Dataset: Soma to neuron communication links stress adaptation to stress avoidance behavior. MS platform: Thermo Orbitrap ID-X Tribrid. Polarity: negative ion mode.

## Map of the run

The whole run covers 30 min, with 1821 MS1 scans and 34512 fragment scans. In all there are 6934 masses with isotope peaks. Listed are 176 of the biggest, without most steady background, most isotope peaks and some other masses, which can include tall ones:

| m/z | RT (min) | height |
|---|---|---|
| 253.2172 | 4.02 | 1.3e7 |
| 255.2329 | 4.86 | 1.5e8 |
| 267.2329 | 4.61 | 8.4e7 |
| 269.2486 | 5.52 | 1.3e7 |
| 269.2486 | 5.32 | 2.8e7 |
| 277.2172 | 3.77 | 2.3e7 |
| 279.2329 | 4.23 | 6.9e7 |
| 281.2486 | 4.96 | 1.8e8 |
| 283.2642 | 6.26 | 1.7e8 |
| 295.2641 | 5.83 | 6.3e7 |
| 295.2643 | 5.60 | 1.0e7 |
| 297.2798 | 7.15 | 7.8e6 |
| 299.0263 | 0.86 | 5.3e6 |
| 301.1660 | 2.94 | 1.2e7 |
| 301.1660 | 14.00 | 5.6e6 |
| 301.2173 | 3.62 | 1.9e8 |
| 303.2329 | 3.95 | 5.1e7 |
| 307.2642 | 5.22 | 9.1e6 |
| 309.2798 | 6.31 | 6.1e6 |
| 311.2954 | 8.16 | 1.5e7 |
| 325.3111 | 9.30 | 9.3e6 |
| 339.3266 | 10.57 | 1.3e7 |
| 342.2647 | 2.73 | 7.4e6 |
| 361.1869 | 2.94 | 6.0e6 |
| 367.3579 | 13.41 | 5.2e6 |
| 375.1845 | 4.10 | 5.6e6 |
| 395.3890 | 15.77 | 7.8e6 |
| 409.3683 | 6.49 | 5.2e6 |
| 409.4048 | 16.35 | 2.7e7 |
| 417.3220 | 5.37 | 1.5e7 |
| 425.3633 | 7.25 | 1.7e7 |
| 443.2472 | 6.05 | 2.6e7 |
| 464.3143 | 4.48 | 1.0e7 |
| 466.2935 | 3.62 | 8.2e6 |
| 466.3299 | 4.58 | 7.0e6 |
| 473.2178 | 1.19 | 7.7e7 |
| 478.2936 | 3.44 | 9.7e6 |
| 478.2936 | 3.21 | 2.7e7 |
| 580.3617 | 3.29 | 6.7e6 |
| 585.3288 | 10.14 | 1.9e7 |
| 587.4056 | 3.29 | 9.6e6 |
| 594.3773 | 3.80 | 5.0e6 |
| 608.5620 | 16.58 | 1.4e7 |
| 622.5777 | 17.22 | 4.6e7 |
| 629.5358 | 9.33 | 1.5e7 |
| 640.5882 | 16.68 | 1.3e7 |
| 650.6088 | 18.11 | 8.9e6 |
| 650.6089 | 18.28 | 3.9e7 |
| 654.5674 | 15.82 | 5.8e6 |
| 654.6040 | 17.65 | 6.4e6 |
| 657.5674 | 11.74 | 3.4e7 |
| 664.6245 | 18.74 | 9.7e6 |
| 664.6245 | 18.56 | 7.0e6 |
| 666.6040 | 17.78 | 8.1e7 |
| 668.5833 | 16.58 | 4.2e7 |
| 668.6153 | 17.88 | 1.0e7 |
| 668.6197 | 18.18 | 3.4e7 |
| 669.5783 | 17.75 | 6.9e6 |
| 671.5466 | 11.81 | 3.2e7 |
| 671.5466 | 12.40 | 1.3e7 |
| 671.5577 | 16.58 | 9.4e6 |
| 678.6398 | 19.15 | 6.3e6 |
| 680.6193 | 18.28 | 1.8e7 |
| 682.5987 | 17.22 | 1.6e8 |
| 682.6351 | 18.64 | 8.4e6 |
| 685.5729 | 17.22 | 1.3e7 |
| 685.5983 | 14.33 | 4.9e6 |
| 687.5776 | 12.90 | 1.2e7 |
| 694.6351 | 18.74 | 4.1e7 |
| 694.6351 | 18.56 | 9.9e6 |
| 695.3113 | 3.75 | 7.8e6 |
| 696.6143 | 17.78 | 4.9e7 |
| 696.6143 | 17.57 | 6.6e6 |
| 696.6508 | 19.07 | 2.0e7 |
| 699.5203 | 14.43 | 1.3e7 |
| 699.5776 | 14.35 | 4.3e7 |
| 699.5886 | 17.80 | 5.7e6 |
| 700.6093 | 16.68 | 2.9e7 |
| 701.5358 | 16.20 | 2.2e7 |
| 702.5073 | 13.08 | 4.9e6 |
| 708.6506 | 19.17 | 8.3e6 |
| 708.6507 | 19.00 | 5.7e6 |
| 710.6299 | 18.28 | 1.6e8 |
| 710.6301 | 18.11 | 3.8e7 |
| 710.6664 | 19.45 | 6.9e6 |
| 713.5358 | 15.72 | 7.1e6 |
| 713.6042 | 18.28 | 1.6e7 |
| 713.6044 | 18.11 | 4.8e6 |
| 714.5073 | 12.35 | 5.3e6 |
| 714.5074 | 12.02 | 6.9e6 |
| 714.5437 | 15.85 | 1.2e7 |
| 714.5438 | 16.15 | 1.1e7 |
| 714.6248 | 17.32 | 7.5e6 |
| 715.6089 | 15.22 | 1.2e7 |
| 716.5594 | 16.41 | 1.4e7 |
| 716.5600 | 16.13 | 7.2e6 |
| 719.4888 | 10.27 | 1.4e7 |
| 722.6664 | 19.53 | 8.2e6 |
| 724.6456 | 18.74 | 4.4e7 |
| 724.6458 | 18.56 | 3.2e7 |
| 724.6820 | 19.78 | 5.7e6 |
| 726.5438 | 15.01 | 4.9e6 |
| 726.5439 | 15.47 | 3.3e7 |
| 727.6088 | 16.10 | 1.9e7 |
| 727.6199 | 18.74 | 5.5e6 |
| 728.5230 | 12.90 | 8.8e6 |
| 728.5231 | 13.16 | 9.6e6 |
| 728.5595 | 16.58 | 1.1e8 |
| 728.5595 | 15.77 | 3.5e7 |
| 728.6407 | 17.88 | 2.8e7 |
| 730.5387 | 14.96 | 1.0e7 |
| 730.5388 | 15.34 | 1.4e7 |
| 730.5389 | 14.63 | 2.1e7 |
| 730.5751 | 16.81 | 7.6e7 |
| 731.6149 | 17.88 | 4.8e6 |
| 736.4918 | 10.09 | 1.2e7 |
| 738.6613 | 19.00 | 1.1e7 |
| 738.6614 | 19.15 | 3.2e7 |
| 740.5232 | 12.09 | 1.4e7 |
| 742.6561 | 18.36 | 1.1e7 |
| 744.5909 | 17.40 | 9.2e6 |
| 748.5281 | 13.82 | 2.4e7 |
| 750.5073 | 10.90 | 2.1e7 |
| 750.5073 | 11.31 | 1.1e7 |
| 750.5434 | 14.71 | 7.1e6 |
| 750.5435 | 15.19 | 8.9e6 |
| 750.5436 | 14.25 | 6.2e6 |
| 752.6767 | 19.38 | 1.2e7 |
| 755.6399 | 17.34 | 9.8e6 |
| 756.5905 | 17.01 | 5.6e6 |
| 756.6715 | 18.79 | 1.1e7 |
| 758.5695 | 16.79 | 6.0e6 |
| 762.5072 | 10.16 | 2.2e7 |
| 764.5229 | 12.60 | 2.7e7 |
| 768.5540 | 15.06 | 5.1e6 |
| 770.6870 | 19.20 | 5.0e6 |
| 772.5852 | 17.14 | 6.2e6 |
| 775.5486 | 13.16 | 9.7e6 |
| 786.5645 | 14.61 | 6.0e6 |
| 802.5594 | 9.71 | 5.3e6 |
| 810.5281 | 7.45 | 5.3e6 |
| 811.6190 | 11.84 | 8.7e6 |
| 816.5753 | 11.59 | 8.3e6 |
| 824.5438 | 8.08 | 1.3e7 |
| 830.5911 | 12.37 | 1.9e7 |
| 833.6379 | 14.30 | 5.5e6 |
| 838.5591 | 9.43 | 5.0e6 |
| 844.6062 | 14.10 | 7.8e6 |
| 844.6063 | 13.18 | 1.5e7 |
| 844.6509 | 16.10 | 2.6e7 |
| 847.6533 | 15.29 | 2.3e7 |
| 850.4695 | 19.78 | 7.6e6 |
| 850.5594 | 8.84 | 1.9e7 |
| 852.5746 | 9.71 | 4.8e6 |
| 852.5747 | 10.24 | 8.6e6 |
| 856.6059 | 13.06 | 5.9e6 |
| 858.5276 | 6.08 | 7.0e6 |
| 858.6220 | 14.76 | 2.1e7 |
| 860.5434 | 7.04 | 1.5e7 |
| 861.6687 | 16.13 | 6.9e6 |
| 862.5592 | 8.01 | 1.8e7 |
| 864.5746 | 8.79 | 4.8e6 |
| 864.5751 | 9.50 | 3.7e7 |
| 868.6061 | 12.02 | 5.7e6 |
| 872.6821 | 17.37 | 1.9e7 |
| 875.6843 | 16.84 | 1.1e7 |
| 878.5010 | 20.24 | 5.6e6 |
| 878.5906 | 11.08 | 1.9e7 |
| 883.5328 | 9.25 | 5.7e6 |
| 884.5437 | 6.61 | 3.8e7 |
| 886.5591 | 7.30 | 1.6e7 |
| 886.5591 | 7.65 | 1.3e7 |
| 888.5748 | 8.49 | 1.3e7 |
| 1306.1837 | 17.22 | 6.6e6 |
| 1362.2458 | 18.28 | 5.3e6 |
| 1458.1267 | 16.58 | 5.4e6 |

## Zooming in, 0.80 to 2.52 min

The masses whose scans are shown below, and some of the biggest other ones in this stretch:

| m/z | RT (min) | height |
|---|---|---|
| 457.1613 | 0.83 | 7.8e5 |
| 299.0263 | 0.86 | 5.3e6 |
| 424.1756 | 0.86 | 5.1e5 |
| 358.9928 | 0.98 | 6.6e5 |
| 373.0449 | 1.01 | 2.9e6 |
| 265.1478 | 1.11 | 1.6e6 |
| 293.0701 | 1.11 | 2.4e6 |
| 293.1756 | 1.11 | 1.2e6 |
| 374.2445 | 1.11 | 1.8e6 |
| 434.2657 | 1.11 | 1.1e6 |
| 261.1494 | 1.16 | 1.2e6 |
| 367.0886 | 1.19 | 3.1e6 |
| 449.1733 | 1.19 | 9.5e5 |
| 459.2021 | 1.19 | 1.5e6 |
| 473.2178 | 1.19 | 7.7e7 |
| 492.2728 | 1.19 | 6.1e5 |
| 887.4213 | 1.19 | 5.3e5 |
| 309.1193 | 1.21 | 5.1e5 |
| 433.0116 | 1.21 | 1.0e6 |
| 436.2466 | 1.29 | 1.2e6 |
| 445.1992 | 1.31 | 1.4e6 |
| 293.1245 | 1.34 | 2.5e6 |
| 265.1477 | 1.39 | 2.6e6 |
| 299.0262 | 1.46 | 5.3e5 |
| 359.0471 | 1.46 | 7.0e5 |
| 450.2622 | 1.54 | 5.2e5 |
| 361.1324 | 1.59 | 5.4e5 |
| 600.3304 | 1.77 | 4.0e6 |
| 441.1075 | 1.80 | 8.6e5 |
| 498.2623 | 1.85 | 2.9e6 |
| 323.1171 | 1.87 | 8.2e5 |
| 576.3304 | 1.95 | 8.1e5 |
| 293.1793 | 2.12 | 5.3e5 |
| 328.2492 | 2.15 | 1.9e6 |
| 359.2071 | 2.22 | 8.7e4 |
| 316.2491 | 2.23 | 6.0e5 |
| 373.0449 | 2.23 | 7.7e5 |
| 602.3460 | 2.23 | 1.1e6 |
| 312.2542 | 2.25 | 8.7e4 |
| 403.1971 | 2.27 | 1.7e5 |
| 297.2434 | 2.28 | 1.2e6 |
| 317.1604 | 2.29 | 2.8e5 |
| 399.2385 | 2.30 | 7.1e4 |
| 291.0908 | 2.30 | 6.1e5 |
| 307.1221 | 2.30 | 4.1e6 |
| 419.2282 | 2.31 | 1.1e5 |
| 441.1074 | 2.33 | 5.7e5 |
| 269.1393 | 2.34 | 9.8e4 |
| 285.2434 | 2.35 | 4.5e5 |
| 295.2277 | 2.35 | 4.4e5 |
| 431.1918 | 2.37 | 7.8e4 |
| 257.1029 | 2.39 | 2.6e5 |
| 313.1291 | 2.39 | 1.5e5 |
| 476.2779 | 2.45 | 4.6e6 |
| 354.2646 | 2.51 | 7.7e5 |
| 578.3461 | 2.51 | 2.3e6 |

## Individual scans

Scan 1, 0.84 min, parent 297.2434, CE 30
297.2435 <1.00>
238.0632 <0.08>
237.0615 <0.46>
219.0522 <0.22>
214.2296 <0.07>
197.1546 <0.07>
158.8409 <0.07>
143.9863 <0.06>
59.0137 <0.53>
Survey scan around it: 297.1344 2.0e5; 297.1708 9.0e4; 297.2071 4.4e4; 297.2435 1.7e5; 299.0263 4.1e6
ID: Ion formula C18H33O3-; adduct and structure open. A better scan would help confirm this. The spectrum may be mixed.

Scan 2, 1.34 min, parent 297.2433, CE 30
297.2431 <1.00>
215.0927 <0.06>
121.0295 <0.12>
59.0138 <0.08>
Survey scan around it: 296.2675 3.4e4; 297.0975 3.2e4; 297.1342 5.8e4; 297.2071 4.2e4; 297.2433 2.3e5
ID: Ion formula C18H33O3-; adduct and structure open.

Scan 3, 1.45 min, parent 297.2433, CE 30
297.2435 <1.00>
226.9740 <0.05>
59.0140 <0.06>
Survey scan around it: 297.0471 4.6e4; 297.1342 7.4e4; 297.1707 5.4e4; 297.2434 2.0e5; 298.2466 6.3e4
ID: Ion formula C18H33O3-; adduct and structure open. A better scan would help confirm this. The spectrum may be mixed.
Assigned peaks: 59.0140 = C2H3O2-; 297.2435 = C18H33O3- precursor

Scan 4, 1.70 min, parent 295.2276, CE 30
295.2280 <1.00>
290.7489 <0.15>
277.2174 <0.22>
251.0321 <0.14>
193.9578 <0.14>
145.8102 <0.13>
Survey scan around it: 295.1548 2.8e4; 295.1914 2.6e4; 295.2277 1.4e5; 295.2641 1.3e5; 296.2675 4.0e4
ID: C18H31O3-; most likely C18H32O3 as [M-H]-. No structure assigned. The spectrum may be mixed.

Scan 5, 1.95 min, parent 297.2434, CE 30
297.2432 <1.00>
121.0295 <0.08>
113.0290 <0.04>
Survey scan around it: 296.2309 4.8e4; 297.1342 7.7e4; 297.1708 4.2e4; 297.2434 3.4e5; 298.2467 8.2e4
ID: Best ion formula, uncertain: C18H33O3-. A better scan would help confirm this.

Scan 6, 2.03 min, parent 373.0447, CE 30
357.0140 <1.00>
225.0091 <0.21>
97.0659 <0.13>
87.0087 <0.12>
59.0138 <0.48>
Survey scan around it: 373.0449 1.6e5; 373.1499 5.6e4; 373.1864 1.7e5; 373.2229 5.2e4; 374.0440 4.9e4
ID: Tentative formulas, best first: C11H19O10P2-, score 0.18. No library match. The spectrum may be mixed.

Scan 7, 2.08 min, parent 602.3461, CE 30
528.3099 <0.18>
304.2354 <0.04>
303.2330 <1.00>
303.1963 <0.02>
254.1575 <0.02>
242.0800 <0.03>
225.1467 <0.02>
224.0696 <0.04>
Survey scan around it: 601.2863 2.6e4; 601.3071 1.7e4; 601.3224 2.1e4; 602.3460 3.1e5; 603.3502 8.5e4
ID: Probably LPC 20:4, C28H50NO7P, as [M+CH3COO]-.
Assigned peaks: 303.2330 = C20H31O2-; 528.3099 = C27H47NO7P-

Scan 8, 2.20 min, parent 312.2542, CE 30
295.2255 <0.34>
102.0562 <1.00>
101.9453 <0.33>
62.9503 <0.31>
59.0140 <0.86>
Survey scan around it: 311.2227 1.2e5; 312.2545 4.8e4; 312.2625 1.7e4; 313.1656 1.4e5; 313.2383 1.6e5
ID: Ion formula C18H34NO3-; adduct and structure open.
Assigned peaks: 59.0140 = C2H3O2-; 102.0562 = C4H8NO2-
Ranked candidates for C18H35NO3 [M-H]-: GABA-C14:0, CCCCCCCCCCCCCC(=O)NCCCC(=O)O: 28%; 3-[methyl(tetradecanoyl)amino]propanoic acid, CCCCCCCCCCCCCC(=O)N(C)CCC(=O)O: 12%; other: 60%

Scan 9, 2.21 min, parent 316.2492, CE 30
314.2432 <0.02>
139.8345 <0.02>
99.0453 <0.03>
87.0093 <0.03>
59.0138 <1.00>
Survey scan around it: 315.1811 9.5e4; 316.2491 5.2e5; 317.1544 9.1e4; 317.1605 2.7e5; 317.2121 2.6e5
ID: C17H34NO4-; most likely C17H35NO4 as [M-H]-. No structure assigned. A better scan would help confirm this.
Assigned peaks: 59.0138 = C2H3O2-

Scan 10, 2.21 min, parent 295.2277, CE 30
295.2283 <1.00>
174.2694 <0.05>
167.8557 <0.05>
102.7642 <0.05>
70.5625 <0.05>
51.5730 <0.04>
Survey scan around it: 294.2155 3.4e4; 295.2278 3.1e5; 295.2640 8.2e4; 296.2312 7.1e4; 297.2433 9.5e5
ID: Ion formula C18H31O3-; adduct and structure open. A better scan would help confirm this.

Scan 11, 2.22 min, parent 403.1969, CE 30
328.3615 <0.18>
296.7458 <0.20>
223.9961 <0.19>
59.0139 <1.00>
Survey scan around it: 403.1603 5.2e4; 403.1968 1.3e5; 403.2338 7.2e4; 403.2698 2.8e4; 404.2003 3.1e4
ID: Best ion formula, uncertain: C19H31O9-. The spectrum may be mixed.
Assigned peaks: 59.0139 = C2H3O2-

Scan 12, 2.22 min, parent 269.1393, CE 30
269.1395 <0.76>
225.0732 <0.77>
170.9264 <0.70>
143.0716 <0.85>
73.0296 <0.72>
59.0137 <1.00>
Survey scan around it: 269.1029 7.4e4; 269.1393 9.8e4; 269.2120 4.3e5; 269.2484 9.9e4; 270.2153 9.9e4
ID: Best ion formula, uncertain: C14H21O5-. The spectrum may be mixed.
Assigned peaks: 59.0137 = C2H3O2-; 73.0296 = C3H5O2-; 143.0716 = C7H11O3-; 269.1395 = C14H21O5- precursor

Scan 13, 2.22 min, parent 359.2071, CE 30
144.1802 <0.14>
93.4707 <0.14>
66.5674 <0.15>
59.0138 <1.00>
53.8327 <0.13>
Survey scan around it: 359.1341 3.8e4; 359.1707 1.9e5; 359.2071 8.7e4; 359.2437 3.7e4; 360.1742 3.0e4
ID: Ion formula C18H31O7-; adduct and structure open. A better scan would help confirm this. The spectrum may be mixed.
Assigned peaks: 59.0138 = C2H3O2-

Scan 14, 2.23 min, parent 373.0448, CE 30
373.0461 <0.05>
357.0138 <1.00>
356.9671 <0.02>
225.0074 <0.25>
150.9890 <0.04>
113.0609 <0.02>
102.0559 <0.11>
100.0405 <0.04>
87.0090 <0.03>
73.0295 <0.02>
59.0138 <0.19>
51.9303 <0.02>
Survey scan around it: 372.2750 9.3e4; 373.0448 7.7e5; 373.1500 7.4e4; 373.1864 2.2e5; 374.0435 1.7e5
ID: Tentative formulas, best first: C15H18ClN2O3S2-, score 0.21; C14H18N2O4PS2-, score 0.09. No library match.

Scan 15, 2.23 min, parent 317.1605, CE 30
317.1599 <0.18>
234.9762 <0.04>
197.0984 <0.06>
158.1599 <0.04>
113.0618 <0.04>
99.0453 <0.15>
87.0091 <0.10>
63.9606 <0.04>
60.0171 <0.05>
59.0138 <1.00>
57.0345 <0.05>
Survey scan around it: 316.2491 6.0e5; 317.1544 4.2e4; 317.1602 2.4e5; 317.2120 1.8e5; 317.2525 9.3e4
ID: Best ion formula, uncertain: C15H25O7-. The spectrum may be mixed.
Assigned peaks: 57.0345 = C3H5O-; 59.0138 = C2H3O2-; 87.0091 = C3H3O3-; 99.0453 = C5H7O2-; 317.1599 = C15H25O7- precursor

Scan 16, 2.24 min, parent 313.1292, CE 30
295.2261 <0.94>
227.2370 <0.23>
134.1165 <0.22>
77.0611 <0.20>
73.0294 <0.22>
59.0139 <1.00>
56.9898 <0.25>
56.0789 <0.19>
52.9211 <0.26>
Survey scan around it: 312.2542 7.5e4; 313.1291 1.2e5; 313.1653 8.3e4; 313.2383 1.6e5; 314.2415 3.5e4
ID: Best ion formula, uncertain: C15H21O7-. A better scan would help confirm this. The spectrum may be mixed.

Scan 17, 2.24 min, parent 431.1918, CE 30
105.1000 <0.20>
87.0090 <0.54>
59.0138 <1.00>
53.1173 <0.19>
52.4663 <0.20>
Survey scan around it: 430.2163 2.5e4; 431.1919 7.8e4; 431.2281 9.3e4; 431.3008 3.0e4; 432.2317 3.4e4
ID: Ion formula C20H31O10-; adduct and structure open. The spectrum may be mixed.
Assigned peaks: 59.0138 = C2H3O2-; 87.0090 = C3H3O3-

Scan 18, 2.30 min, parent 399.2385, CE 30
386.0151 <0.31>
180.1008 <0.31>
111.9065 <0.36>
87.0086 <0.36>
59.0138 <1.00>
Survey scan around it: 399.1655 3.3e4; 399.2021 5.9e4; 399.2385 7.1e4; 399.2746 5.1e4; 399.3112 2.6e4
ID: Ion formula C21H35O7-; adduct and structure open.
Assigned peaks: 59.0138 = C2H3O2-; 87.0086 = C3H3O3-

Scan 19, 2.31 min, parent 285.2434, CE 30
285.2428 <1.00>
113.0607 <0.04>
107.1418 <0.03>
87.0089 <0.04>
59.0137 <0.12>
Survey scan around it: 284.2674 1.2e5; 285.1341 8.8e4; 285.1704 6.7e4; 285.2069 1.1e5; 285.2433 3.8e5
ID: Ion formula C17H33O3-; adduct and structure open.
Assigned peaks: 59.0137 = C2H3O2-; 87.0089 = C3H3O3-; 113.0607 = C6H9O2-; 285.2428 = C17H33O3- precursor

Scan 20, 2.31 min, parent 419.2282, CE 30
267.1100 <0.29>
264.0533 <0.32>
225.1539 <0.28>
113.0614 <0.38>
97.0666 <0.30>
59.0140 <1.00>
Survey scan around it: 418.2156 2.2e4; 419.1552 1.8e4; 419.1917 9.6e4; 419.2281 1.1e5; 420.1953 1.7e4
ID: Ion formula C20H35O9-; adduct and structure open.
Assigned peaks: 59.0140 = C2H3O2-; 97.0666 = C6H9O-; 113.0614 = C6H9O2-

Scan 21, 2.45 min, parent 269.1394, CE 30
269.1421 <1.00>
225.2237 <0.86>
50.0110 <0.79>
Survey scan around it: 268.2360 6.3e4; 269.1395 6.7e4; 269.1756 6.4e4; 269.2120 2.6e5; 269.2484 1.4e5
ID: Best ion formula, uncertain: C14H21O5-. A better scan would help confirm this. The spectrum may be mixed.

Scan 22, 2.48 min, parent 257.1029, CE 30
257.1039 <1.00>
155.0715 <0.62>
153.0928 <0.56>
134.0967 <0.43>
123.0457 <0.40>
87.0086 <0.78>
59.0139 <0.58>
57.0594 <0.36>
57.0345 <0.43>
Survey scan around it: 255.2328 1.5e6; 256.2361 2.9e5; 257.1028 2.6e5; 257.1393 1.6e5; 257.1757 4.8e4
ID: Ion formula C12H17O6-; adduct and structure open.
Assigned peaks: 57.0345 = C3H5O-; 59.0139 = C2H3O2-; 87.0086 = C3H3O3-; 123.0457 = C7H7O2-; 153.0928 = C9H13O2-; 155.0715 = C8H11O3-; 257.1039 = C12H17O6- precursor

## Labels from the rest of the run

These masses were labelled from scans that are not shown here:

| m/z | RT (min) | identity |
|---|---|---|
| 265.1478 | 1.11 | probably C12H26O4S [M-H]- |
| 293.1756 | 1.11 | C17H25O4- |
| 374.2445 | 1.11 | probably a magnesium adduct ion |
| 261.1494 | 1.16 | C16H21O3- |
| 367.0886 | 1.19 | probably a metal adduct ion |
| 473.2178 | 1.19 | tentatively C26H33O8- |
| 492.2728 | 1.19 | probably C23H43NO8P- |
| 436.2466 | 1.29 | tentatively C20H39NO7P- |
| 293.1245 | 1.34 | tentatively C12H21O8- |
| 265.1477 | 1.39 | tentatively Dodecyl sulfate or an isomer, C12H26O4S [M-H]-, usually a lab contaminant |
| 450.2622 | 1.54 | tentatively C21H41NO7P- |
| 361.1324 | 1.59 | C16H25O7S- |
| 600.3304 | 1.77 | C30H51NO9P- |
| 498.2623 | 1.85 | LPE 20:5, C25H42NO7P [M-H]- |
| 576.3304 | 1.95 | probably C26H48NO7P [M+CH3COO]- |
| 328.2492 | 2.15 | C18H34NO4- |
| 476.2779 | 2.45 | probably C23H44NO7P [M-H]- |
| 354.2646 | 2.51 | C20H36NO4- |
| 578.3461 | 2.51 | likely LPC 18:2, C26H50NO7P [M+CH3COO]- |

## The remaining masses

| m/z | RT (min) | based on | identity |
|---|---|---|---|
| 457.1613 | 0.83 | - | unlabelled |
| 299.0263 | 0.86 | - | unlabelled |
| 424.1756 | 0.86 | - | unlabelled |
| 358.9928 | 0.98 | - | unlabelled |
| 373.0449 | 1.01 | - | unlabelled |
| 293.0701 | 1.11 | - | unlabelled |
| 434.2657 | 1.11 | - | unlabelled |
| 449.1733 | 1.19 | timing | probably [M+Cl]- of the molecule that gives 473.2178 (tentatively C24H30O6) |
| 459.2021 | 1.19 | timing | probably [M+HCOO]- of the molecule that gives 473.2178 (tentatively C24H30O6) |
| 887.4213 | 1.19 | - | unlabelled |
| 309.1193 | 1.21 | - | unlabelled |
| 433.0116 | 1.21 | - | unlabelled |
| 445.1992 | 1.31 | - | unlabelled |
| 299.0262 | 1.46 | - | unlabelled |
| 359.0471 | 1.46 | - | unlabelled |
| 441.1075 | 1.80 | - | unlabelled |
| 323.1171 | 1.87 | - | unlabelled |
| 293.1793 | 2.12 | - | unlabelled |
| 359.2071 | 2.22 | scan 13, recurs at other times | probably C18H31O7- (the spectrum may be mixed) (perhaps background, or a peak's tail) |
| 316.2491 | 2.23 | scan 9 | probably C17H35NO4 [M-H]- |
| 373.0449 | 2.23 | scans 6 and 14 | unlabelled |
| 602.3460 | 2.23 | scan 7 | likely LPC 20:4, C28H50NO7P [M+CH3COO]- |
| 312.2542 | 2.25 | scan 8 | C18H34NO3- |
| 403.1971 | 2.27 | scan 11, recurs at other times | tentatively C19H31O9- (the spectrum may be mixed) (perhaps background, or a peak's tail) |
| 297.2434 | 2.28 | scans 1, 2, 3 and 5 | probably C18H33O3- (the spectrum may be mixed) |
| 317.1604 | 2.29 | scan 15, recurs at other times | tentatively C15H25O7- (the spectrum may be mixed) (perhaps background, or a peak's tail) |
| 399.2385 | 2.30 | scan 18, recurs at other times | C21H35O7- (perhaps background, or a peak's tail) |
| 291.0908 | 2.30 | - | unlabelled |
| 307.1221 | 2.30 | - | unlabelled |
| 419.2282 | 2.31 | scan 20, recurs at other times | C20H35O9- (perhaps background, or a peak's tail) |
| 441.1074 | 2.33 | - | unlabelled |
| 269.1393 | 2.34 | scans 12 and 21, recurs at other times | tentatively C14H21O5- (the spectrum may be mixed) (perhaps background, or a peak's tail) |
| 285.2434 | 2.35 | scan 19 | C17H33O3- |
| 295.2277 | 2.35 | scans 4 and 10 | probably C18H32O3 [M-H]- (the spectrum may be mixed) |
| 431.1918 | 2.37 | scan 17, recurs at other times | C20H31O10- (the spectrum may be mixed) (perhaps background, or a peak's tail) |
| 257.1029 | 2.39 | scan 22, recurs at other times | C12H17O6- (perhaps background, or a peak's tail) |
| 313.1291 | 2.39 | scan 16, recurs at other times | tentatively C15H21O7- (the spectrum may be mixed) (perhaps background, or a peak's tail) |

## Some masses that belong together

- At 1.19 min, 3 masses probably come from one molecule, C24H30O6: 473.2178 [M+CH3COO]-, 459.2021 [M+HCOO]- and 449.1733 [M+Cl]-.